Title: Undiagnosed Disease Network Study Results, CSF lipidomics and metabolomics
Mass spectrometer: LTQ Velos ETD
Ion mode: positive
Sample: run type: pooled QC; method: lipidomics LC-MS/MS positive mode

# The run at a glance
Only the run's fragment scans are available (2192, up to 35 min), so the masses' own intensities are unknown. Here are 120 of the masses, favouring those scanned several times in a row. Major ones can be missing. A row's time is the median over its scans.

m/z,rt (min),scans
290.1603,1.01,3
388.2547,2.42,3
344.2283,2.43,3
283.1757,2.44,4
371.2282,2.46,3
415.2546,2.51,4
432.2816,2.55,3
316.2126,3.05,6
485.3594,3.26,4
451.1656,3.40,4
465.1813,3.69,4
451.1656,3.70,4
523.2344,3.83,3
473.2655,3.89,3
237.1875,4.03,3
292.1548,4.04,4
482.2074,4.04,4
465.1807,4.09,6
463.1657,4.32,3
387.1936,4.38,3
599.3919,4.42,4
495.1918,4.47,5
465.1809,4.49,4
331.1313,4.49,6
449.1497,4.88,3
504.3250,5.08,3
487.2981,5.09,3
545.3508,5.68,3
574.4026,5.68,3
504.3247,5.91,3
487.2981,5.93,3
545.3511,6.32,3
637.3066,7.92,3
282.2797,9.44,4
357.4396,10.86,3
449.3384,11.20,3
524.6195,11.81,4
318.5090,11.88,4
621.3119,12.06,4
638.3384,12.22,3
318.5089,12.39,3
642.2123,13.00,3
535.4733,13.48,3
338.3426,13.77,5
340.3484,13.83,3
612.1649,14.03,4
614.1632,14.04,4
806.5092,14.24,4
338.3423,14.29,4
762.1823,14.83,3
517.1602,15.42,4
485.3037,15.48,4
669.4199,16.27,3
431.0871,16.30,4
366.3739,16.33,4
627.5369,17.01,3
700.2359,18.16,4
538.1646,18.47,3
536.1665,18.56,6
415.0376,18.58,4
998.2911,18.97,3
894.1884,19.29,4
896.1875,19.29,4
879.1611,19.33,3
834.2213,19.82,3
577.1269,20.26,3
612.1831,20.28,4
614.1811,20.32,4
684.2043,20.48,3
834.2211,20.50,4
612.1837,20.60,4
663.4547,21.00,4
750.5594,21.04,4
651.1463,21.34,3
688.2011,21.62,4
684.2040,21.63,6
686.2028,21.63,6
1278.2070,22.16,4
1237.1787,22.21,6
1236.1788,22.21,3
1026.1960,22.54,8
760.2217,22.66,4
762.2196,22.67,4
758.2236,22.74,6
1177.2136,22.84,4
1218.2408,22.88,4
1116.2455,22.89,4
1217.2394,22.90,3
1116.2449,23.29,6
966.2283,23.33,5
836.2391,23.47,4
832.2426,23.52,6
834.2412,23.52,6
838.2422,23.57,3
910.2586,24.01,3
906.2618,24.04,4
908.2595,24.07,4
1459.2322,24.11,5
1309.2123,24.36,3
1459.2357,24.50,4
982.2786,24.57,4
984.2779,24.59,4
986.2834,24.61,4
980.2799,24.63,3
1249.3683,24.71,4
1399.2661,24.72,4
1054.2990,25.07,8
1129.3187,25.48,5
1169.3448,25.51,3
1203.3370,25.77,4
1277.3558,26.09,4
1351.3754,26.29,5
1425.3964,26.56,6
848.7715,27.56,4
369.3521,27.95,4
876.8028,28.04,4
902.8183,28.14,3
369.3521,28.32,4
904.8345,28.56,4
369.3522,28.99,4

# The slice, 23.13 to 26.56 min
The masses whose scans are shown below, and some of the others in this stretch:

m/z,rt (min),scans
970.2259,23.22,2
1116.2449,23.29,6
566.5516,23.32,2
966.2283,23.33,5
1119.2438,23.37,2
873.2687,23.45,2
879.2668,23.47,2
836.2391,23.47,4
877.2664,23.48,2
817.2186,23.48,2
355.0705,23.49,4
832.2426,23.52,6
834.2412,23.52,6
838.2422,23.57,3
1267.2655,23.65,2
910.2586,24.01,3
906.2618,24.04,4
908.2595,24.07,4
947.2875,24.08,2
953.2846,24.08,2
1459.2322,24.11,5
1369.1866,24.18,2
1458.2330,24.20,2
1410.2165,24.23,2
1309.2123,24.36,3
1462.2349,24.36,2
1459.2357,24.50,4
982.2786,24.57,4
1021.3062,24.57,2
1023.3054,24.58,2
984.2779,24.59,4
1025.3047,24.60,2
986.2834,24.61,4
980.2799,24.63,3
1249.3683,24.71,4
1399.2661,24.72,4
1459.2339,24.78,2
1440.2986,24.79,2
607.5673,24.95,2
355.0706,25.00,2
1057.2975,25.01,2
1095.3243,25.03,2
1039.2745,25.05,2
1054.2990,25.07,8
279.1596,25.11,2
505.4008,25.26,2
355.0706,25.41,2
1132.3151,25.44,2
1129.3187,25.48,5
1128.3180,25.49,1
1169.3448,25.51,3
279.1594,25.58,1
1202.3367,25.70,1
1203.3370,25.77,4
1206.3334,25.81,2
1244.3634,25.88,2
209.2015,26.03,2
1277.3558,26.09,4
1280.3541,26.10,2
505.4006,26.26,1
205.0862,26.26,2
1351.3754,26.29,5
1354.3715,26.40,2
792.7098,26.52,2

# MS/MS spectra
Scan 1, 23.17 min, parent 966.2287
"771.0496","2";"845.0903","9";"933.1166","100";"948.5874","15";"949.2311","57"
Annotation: Reads as siloxane background ion. A better scan would help confirm this. (p = 0.93)

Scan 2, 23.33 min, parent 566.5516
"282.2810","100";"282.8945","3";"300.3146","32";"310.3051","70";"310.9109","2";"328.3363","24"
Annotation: The ion is C36H72NO3+. A better scan would help confirm this.

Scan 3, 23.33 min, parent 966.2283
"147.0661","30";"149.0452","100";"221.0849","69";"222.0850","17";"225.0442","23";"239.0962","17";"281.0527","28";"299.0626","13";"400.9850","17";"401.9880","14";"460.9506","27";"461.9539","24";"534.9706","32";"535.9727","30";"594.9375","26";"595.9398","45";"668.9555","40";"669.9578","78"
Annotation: Low-mass fragments fit 149.0452 C5H9O5+, 147.0661 C6H11O4+.

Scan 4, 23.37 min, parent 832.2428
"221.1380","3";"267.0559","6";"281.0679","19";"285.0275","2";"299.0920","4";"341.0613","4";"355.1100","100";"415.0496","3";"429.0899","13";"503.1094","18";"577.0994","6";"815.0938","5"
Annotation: Reads as siloxane background ion. A better scan would help confirm this. (p = 0.93)

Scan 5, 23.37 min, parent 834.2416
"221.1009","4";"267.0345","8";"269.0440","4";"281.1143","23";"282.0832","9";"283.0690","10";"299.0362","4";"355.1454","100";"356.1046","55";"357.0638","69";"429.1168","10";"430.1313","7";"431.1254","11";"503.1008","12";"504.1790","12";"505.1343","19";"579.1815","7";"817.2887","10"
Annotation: Reads as siloxane background ion. A better scan would help confirm this. (p = 0.93)

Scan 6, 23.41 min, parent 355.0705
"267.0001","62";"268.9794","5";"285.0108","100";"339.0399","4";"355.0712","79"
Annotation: Reads as siloxane background ion. (p = 0.95)

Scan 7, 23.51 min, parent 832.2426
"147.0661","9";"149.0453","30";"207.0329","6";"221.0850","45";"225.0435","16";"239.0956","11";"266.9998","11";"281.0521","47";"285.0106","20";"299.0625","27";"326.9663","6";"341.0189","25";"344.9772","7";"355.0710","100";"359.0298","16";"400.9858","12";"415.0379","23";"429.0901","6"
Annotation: Low-mass fragments fit 149.0453 C5H9O5+, 147.0661 C6H11O4+.

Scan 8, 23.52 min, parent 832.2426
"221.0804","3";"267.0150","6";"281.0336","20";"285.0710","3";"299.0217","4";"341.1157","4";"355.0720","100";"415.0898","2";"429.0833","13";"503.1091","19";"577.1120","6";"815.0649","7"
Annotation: Reads as siloxane background ion. A better scan would help confirm this. (p = 0.93)

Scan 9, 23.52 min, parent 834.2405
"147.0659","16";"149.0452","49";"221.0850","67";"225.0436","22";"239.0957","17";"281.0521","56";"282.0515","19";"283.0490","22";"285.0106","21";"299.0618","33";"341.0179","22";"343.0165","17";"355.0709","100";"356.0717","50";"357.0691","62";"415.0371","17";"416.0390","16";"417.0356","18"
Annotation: Low-mass fragments fit 149.0452 C5H9O5+, 147.0659 C6H11O4+.

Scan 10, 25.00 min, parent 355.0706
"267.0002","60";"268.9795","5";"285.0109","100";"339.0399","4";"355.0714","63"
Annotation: Reads as siloxane background ion. (p = 0.95)

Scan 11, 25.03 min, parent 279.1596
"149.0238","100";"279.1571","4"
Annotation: C16H23O4+; most likely C16H22O4 as [M+H]+. No structure assigned. (p = 0.77). Class: Benzene and substituted derivatives.
Possible structures for C16H22O4 [M+H]+ (probability):
- Dibutyl phthalate, CCCCOC(=O)c1ccccc1C(=O)OCCCC: 0.27
- Diisobutyl phthalate, CC(C)COC(=O)c1ccccc1C(=O)OCC(C)C: 0.07
- Octyl hydrogen phthalate, CCCCCCCCOC(=O)c1ccccc1C(=O)O: 0.07
- other: 0.59
Peak assignments:
- m/z 149.0238 C8H5O3+ (C8H18O lost)
- m/z 279.1571 precursor

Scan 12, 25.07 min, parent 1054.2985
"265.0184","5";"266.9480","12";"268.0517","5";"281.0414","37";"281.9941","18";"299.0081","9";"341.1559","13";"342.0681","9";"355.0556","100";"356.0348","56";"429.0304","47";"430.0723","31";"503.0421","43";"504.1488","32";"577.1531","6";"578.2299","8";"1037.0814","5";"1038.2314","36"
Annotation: Reads as siloxane background ion. A better scan would help confirm this. (p = 0.93)

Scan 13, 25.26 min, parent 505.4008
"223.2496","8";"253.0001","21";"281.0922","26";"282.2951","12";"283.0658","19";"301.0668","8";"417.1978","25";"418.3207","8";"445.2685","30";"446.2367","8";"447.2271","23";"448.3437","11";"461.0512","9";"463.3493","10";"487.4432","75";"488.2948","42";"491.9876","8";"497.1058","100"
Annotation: Reads as siloxane background ion. A better scan would help confirm this. (p = 0.93)

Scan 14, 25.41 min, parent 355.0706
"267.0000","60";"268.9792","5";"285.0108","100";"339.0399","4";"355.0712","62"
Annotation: Reads as siloxane background ion. (p = 0.95)

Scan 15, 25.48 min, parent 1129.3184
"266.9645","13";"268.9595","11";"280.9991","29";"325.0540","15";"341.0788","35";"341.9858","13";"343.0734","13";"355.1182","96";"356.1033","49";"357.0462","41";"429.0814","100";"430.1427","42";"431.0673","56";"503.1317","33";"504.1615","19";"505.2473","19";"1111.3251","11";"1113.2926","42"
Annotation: Reads as siloxane background ion. A better scan would help confirm this. (p = 0.93)

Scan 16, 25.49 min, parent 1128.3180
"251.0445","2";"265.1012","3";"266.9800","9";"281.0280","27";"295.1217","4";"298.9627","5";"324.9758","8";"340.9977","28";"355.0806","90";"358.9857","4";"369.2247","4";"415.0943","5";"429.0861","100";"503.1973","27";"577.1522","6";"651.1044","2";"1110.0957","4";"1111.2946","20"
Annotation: Reads as siloxane background ion. A better scan would help confirm this. (p = 0.93)

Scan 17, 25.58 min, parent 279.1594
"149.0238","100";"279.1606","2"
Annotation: C16H23O4+; most likely C16H22O4 as [M+H]+. No structure assigned. (p = 0.77). Class: Benzene and substituted derivatives.
Possible structures for C16H22O4 [M+H]+ (probability):
- Dibutyl phthalate, CCCCOC(=O)c1ccccc1C(=O)OCCCC: 0.27
- Diisobutyl phthalate, CC(C)COC(=O)c1ccccc1C(=O)OCC(C)C: 0.07
- Octyl hydrogen phthalate, CCCCCCCCOC(=O)c1ccccc1C(=O)O: 0.06
- other: 0.60
Peak assignments:
- m/z 149.0238 C8H5O3+ (C8H18O lost)
- m/z 279.1606 precursor

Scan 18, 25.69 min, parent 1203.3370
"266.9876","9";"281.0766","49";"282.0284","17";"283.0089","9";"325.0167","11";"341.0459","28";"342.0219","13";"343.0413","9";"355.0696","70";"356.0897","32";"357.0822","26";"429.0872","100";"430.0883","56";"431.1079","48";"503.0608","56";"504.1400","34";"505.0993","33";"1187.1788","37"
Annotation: Reads as siloxane background ion. A better scan would help confirm this. (p = 0.93)

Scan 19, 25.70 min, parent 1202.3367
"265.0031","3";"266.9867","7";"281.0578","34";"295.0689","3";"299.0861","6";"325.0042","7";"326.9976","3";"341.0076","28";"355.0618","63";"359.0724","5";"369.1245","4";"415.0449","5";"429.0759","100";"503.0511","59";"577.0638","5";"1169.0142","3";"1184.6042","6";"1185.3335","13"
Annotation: Reads as siloxane background ion. A better scan would help confirm this. (p = 0.93)

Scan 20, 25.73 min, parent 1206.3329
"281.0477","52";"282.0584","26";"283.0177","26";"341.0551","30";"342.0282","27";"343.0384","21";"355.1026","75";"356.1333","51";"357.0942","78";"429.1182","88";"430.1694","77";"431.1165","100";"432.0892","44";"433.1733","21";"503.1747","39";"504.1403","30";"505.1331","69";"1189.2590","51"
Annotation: Reads as siloxane background ion. A better scan would help confirm this. (p = 0.93)

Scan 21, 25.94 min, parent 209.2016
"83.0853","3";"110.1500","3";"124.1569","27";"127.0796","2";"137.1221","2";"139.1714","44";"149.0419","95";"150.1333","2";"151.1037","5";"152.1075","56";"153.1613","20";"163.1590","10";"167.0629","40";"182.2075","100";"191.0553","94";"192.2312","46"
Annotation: The ion is C13H25N2+. A better scan would help confirm this.

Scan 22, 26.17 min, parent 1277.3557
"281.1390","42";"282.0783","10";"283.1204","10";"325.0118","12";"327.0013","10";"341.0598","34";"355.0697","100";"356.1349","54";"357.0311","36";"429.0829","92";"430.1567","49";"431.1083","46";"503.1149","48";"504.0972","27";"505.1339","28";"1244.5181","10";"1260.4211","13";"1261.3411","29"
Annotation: Reads as siloxane background ion. A better scan would help confirm this. (p = 0.93)

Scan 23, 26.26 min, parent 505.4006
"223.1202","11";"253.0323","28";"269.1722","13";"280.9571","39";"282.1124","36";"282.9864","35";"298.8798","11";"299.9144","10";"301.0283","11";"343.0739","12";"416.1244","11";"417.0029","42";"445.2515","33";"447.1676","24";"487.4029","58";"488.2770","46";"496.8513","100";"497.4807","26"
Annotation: Reads as siloxane background ion. A better scan would help confirm this. (p = 0.93)

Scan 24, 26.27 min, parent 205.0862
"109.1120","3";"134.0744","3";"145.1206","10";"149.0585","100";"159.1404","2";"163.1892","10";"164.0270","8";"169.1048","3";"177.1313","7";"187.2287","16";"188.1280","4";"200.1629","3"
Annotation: Best ion formula, uncertain: C12H13O3+. A better scan would help confirm this.

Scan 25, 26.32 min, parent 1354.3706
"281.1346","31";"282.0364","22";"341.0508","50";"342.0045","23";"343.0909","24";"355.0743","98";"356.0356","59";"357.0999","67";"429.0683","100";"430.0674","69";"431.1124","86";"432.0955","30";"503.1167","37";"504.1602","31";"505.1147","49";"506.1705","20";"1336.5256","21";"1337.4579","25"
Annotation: Reads as siloxane background ion. A better scan would help confirm this. (p = 0.93)

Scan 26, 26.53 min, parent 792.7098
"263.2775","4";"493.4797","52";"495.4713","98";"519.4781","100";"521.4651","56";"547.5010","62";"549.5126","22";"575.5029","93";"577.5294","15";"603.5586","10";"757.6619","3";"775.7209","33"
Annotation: The ion is C49H94NO6+.

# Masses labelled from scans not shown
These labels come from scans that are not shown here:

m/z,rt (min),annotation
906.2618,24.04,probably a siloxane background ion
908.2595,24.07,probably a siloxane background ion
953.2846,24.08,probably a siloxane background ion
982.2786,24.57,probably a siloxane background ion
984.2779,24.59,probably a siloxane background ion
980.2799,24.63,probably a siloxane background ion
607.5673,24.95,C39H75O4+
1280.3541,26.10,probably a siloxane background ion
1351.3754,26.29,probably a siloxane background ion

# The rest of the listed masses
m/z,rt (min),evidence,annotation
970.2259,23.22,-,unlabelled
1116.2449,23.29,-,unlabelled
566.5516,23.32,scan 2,probably C36H72NO3+
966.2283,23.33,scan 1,probably a siloxane background ion
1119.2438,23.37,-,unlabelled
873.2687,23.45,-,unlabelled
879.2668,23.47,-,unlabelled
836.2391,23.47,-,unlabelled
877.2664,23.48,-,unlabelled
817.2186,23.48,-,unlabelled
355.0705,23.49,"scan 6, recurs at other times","probably a siloxane background ion (perhaps background, or a peak's tail)"
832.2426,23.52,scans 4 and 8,probably a siloxane background ion
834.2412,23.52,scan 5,probably a siloxane background ion
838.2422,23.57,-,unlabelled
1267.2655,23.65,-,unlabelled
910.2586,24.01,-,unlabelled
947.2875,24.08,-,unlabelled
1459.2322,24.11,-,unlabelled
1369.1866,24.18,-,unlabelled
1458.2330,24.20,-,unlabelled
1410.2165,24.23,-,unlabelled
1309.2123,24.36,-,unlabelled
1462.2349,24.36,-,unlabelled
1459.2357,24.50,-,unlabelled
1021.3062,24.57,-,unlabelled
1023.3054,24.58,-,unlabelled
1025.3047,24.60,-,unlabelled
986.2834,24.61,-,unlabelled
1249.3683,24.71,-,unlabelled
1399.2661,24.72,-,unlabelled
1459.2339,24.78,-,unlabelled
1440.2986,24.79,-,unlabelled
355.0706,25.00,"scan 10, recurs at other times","probably a siloxane background ion (perhaps background, or a peak's tail)"
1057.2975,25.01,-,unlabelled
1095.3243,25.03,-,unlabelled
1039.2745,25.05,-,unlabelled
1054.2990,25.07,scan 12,probably a siloxane background ion
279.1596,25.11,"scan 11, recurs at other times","probably C16H22O4 [M+H]+ (perhaps background, or a peak's tail)"
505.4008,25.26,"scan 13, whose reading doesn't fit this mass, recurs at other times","unlabelled (perhaps background, or a peak's tail)"
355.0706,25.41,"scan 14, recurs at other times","probably a siloxane background ion (perhaps background, or a peak's tail)"
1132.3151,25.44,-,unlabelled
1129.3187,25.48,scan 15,probably a siloxane background ion
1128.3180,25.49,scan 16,probably a siloxane background ion
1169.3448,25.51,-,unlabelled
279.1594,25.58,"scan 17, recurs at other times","probably C16H22O4 [M+H]+ (perhaps background, or a peak's tail)"
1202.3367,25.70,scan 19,probably a siloxane background ion
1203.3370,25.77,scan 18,probably a siloxane background ion
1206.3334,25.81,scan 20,probably a siloxane background ion
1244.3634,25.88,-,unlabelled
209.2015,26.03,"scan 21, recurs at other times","probably C13H25N2+ (perhaps background, or a peak's tail)"
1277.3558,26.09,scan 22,probably a siloxane background ion
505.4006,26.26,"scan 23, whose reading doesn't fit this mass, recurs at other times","unlabelled (perhaps background, or a peak's tail)"
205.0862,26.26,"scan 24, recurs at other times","tentatively C12H13O3+ (perhaps background, or a peak's tail)"
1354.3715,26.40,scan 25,probably a siloxane background ion
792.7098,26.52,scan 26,probably C49H94NO6+